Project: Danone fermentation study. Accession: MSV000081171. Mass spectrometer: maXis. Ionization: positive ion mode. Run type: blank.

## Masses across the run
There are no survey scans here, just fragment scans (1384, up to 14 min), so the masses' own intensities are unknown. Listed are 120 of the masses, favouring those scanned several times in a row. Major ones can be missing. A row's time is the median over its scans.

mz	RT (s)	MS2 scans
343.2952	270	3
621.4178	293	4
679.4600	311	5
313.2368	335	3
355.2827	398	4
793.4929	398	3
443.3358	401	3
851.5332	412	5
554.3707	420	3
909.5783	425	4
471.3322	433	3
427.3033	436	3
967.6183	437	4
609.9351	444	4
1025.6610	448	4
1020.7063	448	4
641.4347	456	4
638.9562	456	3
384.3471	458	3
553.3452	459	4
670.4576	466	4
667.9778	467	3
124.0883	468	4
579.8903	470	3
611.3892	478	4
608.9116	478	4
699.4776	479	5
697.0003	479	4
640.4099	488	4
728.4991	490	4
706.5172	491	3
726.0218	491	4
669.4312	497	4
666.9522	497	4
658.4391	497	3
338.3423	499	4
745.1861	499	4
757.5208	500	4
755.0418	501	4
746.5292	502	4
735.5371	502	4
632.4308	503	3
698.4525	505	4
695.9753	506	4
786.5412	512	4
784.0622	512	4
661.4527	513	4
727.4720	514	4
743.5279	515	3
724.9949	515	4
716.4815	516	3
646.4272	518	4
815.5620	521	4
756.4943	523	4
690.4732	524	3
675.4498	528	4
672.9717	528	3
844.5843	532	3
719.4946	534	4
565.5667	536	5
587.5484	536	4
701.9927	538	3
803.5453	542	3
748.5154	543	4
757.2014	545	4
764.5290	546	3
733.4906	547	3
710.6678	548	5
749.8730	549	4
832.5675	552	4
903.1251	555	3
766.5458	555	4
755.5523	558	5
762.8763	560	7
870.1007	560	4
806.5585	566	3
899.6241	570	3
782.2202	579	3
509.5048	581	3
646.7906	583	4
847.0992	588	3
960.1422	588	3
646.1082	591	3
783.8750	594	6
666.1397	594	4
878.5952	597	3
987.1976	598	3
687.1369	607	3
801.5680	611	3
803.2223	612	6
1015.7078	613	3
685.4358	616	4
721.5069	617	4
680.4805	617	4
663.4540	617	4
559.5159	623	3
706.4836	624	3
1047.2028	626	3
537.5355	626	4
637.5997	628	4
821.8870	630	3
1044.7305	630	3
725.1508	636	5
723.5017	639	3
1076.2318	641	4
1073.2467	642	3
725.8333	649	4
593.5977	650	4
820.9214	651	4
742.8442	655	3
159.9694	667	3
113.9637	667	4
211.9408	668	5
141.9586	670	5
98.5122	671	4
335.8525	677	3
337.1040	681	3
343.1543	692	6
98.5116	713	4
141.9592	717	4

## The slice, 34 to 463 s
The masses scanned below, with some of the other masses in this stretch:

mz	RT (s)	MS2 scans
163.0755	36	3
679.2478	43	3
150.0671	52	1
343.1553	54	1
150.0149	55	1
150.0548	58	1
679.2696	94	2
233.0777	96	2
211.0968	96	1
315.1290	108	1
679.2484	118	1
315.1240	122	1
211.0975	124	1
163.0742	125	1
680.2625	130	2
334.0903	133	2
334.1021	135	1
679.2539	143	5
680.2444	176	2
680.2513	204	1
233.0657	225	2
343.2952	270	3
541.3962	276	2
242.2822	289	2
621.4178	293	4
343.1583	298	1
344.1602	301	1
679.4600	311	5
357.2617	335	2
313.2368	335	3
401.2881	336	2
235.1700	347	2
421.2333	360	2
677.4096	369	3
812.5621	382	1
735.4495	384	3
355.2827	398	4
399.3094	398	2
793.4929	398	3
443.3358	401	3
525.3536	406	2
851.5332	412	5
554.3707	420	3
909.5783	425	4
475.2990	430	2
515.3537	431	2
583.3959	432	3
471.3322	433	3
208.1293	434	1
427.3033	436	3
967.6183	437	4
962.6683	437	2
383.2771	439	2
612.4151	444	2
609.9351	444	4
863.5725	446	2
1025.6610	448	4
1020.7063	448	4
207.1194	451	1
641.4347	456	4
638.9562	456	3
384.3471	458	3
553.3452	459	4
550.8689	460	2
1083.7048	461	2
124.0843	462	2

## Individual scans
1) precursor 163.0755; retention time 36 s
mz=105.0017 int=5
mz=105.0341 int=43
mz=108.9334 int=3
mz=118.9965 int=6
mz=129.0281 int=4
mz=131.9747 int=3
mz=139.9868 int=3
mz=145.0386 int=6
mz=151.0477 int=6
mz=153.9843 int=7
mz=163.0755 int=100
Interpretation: Likely formula C10H10O2 ([M+H]+, ion C10H11O2+). (p = 0.79).
Candidates for C10H10O2 [M+H]+, with the chance of each: 0.27 [6-(2-methoxyethenyl)cyclohexa-2,4-dien-1-ylidene]methanone, COC=CC1C=CC=CC1=C=O; 0.13 Benzoylacetone, CC(=O)CC(=O)c1ccccc1; 0.11 Allyl benzoate, C=CCOC(=O)c1ccccc1; 0.49 something else
Fragment ions: 105.0341 C7H5O+ (loss of C3H6O); 163.0755 C10H11O2+ precursor

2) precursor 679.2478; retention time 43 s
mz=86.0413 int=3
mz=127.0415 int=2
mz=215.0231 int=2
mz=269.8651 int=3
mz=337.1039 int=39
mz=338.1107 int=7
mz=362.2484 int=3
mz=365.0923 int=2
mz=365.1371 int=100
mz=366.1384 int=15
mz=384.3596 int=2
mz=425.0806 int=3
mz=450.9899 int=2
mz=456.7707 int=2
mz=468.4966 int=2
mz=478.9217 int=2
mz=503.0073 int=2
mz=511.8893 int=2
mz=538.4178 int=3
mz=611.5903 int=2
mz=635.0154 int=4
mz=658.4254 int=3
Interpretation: Tentative composition C35H35N8O5S+. A better scan would help confirm this. (p = 0.52).
Candidates for C35H34N8O5S [M+H]+, with the chance of each: 0.14 [C-]#[N+]C(=Cc1cc2c(s1)-c1ccc(N(C)CCOC(=O)NCc3ccc(COc4nc(N)nc5nc[nH]c45)cc3)cc1C2(C)C)C(=O)OC; 0.06 COC(=O)C(C#N)=Cc1cc2c(s1)-c1ccc(N(C)CCOC(=O)NCc3ccc(COc4nc(N)nc5nc[nH]c45)cc3)cc1C2(C)C; 0.80 something else

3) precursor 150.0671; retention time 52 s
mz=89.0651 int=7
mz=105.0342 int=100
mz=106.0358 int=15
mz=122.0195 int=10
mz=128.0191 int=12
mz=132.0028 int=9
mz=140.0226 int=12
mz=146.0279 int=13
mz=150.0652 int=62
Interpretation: Tentative composition C7H8N3O+. A better scan would help confirm this.

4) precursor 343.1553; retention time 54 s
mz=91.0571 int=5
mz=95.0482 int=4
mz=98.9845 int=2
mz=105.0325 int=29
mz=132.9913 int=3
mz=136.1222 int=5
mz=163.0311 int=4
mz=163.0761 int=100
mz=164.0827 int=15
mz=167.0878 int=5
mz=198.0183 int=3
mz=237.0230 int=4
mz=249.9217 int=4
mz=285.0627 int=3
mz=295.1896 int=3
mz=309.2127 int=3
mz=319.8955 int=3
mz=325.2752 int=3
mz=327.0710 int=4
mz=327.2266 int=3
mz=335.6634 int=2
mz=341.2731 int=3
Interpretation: [M+H]+ of C20H22O5; a weak lead is Di(propylene glycol) dibenzoate, CC(COCC(C)OC(=O)c1ccccc1)OC(=O)c1ccccc1 or something close to it. A better scan would help confirm this. (p = 0.58).
Candidates for C20H22O5 [M+H]+, with the chance of each: 0.23 Di(propylene glycol) dibenzoate, CC(COCC(C)OC(=O)c1ccccc1)OC(=O)c1ccccc1; 0.14 2-(2-benzoyloxypropoxy)propyl benzoate, CC(COC(=O)c1ccccc1)OCC(C)OC(=O)c1ccccc1; 0.07 3-(3-benzoyloxypropoxy)propyl benzoate, O=C(OCCCOCCCOC(=O)c1ccccc1)c1ccccc1; 0.03 3-(2-benzoyloxypropoxy)propyl benzoate, CC(COCCCOC(=O)c1ccccc1)OC(=O)c1ccccc1; 0.53 something else
Fragment ions: 95.0482 C6H7O+; 105.0325 C7H5O+; 163.0761 C10H11O2+; 164.0827 C10H12O2+•

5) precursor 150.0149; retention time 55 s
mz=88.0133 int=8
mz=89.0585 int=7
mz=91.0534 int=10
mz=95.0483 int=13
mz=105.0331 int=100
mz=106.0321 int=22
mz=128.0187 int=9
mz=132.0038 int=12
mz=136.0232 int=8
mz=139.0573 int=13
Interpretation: Losses from the precursor: H2O to 132.0038. No confident formula. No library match.

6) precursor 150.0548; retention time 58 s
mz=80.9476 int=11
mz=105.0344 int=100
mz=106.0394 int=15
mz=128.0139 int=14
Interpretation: Tentative composition C8H8NO2+. A better scan would help confirm this.

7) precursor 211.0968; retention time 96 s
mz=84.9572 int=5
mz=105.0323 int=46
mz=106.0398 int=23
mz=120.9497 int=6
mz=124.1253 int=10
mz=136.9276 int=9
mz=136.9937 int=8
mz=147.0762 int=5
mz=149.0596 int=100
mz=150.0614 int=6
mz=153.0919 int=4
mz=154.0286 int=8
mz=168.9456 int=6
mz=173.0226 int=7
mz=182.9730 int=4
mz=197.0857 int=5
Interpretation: [M+H]+ of C11H14O4, probably 2-(2-Hydroxyethoxy)ethyl benzoate, O=C(OCCOCCO)c1ccccc1. A better scan would help confirm this. (p = 0.76).
Candidates for C11H14O4 [M+H]+, with the chance of each: 0.76 2-(2-Hydroxyethoxy)ethyl benzoate, O=C(OCCOCCO)c1ccccc1; 0.24 something else
Fragment ions: 149.0596 C9H9O2+ (*CCOC(=O)c1ccccc1)

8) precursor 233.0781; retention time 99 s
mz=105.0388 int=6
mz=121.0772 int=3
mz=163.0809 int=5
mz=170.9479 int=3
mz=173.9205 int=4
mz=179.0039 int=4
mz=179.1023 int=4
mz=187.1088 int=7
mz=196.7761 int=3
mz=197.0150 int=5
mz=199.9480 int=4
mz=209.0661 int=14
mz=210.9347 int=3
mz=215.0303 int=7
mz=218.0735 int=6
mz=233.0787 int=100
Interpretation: Ion formula C11H14NaO4+; adduct and structure open. Another ion of the same compound would help confirm this.

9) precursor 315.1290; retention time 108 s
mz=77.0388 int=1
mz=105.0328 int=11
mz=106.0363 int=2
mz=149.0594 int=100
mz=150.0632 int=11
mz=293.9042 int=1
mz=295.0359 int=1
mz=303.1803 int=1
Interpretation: Ranked ion formulas (unconfirmed): C11H23O10+, score 0.53. The first would be C11H22O10 as [M+H]+. If C11H23O10+: peaks explained: 149.0594 C9H9O2+, 105.0328 C7H5O+. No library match.

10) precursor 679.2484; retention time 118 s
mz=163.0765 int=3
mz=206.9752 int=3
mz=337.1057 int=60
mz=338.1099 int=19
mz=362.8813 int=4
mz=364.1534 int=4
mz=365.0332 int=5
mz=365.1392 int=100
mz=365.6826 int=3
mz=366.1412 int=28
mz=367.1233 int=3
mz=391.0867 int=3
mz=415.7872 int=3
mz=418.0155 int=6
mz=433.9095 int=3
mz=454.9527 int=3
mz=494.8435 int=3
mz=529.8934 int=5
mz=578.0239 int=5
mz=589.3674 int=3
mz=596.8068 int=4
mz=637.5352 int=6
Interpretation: Tentative composition C35H35N8O5S+. A better scan would help confirm this. (p = 0.62).
Candidates for C35H34N8O5S [M+H]+, with the chance of each: 0.17 [C-]#[N+]C(=Cc1cc2c(s1)-c1ccc(N(C)CCOC(=O)NCc3ccc(COc4nc(N)nc5nc[nH]c45)cc3)cc1C2(C)C)C(=O)OC; 0.08 COC(=O)C(C#N)=Cc1cc2c(s1)-c1ccc(N(C)CCOC(=O)NCc3ccc(COc4nc(N)nc5nc[nH]c45)cc3)cc1C2(C)C; 0.75 something else

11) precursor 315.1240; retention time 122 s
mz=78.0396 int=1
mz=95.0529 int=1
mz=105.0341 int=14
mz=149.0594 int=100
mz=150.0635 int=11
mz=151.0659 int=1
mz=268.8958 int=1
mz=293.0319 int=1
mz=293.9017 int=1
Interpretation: Tentatively Diethylene glycol dibenzoate, O=C(OCCOCCOC(=O)c1ccccc1)c1ccccc1 (C18H18O5, [M+H]+). (p = 0.62).
Candidates for C18H18O5 [M+H]+, with the chance of each: 0.62 Diethylene glycol dibenzoate, O=C(OCCOCCOC(=O)c1ccccc1)c1ccccc1; 0.38 something else
Fragment ions: 105.0341 C7H5O+; 149.0594 C9H9O2+

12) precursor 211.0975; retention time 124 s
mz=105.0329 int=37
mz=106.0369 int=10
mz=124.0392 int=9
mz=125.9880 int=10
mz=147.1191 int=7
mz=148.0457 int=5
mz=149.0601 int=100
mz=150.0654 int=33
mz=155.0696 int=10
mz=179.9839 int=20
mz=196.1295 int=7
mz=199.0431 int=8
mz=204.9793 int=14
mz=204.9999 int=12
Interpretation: [M+H]+ of C11H14O4, probably 2-(2-Hydroxyethoxy)ethyl benzoate, O=C(OCCOCCO)c1ccccc1. A better scan would help confirm this. (p = 0.72).
Candidates for C11H14O4 [M+H]+, with the chance of each: 0.72 2-(2-Hydroxyethoxy)ethyl benzoate, O=C(OCCOCCO)c1ccccc1; 0.28 something else
Fragment ions: 105.0329 C7H5O+ benzoyl; 149.0601 C9H9O2+ (*CCOC(=O)c1ccccc1); 155.0696 C8H11O3+ (loss of C3H4O)

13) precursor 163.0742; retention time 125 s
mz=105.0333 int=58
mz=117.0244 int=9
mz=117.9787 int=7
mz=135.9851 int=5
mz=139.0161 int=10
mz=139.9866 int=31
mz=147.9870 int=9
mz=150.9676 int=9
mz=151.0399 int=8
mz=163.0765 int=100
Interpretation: Ion formula C10H11O2+; adduct and structure open. A better scan would help confirm this.

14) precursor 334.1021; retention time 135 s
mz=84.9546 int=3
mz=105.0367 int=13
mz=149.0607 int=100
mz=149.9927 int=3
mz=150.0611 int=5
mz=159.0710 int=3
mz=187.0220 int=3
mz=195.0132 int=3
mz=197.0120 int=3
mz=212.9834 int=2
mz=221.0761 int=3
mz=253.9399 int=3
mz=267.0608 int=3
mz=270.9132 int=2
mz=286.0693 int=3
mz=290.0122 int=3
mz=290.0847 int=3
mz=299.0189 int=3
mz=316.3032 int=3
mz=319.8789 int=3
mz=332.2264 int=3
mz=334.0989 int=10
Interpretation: Ranked ion formulas (unconfirmed): C16H17FN3O2S+, score 0.40. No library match.

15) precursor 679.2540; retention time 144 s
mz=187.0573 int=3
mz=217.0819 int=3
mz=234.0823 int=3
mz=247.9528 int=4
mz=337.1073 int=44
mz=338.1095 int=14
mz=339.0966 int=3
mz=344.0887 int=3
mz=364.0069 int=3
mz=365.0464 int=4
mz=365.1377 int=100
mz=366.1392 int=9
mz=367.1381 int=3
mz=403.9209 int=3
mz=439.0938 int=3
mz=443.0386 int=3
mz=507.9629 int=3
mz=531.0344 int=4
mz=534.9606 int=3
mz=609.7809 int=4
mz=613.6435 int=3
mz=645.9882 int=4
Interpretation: No confident formula. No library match.

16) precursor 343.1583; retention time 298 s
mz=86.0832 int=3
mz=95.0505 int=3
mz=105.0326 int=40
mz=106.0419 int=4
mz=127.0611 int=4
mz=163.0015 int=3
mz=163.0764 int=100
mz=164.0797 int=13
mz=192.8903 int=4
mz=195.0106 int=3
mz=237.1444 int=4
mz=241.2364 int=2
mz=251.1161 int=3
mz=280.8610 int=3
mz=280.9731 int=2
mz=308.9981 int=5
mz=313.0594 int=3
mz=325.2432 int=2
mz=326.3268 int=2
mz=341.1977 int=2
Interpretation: Ranked ion formulas (unconfirmed): C18H23N4OS+, score 0.16. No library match.

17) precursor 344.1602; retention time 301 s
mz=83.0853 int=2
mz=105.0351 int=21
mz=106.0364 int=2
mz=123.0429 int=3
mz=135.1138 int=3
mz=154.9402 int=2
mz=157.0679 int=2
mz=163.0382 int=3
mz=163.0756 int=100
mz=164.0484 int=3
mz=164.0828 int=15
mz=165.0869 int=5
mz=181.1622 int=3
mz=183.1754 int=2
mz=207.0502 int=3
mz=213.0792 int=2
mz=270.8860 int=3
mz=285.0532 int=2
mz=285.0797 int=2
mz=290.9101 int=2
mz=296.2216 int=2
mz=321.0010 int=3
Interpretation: Ranked ion formulas (unconfirmed): C18H22N3O4+, score 0.73. The first would be C18H21N3O4 as [M+H]+. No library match.

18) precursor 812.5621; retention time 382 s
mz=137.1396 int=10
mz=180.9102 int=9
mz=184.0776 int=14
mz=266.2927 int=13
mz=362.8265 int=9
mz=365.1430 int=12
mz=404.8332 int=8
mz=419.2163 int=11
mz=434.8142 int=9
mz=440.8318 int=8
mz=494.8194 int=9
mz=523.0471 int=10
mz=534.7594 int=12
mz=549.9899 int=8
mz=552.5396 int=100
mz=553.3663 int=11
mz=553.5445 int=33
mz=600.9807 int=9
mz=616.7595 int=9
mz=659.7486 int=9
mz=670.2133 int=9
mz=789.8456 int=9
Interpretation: Tentative composition C41H80NO14+. The selected precursor is its M+2 isotope peak.

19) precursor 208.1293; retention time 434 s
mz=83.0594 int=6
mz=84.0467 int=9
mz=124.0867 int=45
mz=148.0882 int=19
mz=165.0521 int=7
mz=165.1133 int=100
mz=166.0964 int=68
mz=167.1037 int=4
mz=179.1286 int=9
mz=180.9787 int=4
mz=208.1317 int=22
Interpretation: Low-mass fragments fit 166.0964 C8H12N3O+. No confident formula. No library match.

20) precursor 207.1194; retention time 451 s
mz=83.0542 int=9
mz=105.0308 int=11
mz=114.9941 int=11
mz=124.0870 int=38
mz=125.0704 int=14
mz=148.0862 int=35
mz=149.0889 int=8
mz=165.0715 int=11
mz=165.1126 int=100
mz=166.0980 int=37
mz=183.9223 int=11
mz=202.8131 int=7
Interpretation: Losses from the precursor: C3H6 to 165.0715. No confident formula. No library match.

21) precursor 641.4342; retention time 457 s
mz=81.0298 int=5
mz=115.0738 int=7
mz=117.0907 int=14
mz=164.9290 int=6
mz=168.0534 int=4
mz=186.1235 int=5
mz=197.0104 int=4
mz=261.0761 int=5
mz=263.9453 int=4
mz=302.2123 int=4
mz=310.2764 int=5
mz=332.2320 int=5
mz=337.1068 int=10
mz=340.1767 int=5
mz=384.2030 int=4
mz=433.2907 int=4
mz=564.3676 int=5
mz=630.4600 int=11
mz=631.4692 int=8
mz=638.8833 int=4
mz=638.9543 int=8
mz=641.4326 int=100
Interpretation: No confident formula. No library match.

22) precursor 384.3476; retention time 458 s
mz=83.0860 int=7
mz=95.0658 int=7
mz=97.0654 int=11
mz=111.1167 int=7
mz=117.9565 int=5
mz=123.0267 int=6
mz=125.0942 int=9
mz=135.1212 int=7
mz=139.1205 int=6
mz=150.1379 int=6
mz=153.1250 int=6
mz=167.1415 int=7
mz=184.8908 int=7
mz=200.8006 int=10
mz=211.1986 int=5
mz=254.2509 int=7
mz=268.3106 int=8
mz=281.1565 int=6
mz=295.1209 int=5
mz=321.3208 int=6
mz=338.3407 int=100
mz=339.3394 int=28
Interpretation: Ion formula C23H46NO3+; adduct and structure open. (p = 0.99).
Fragment ions: 83.0860 C6H11+; 97.0654 C6H9O+; 111.1167 C8H15+; 338.3407 C22H44NO+ (loss of CH2O2)

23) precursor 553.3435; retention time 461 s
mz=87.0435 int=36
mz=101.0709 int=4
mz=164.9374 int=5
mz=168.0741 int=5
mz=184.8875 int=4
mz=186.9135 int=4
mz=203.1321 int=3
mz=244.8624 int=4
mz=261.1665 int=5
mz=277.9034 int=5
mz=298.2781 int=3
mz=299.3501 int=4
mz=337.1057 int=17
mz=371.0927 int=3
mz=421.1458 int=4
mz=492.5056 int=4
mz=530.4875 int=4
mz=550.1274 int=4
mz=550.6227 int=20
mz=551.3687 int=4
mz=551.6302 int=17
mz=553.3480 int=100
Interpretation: Low-mass fragments fit 101.0709 C4H9N2O+, 87.0435 C4H7O2+. No confident formula. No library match.

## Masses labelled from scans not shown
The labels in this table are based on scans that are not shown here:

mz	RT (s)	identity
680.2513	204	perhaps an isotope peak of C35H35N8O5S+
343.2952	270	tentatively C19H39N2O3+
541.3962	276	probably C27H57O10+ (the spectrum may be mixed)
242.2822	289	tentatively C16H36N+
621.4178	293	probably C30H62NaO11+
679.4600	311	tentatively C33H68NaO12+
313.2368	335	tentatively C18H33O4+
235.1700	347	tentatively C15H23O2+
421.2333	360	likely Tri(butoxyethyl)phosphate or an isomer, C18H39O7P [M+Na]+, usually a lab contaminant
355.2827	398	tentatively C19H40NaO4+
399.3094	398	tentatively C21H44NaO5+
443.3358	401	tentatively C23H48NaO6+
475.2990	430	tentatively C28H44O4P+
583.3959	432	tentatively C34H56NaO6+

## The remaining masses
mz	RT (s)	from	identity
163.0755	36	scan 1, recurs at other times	probably C10H10O2 [M+H]+ (perhaps background, or a peak's tail)
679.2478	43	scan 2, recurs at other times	tentatively C35H35N8O5S+ (perhaps background, or a peak's tail)
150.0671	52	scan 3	tentatively C7H8N3O+
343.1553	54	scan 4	tentatively Di(propylene glycol) dibenzoate or an isomer, C20H22O5 [M+H]+, usually a lab contaminant
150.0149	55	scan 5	unknown
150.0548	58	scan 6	tentatively C8H8NO2+
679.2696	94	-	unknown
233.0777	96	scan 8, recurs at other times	probably C11H14NaO4+ (perhaps background, or a peak's tail)
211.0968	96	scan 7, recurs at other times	likely 2-(2-Hydroxyethoxy)ethyl benzoate, C11H14O4 [M+H]+, usually a lab contaminant (perhaps background, or a peak's tail)
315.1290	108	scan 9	unknown
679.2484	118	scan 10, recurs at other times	tentatively C35H35N8O5S+ (perhaps background, or a peak's tail)
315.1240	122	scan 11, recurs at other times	tentatively Diethylene glycol dibenzoate, C18H18O5 [M+H]+, usually a lab contaminant (perhaps background, or a peak's tail)
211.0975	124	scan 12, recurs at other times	likely 2-(2-Hydroxyethoxy)ethyl benzoate, C11H14O4 [M+H]+, usually a lab contaminant (perhaps background, or a peak's tail)
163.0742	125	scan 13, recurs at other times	probably C10H11O2+ (perhaps background, or a peak's tail)
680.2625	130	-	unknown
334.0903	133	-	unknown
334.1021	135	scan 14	unknown
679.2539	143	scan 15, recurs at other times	unknown (perhaps background, or a peak's tail)
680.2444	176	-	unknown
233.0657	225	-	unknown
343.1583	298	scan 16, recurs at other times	unknown (perhaps background, or a peak's tail)
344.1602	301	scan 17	unknown
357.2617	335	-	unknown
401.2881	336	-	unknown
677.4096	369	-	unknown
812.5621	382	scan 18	perhaps an isotope peak of C41H80NO14+
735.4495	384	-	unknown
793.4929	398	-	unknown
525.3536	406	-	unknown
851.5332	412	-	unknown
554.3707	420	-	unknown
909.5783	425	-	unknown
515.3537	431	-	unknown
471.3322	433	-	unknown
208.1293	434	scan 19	unknown
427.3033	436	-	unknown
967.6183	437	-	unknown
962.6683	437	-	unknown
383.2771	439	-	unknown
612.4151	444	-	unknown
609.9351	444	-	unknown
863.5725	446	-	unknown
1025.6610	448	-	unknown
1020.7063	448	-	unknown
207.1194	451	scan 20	unknown
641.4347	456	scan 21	unknown
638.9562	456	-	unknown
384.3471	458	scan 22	C23H46NO3+
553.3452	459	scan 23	unknown
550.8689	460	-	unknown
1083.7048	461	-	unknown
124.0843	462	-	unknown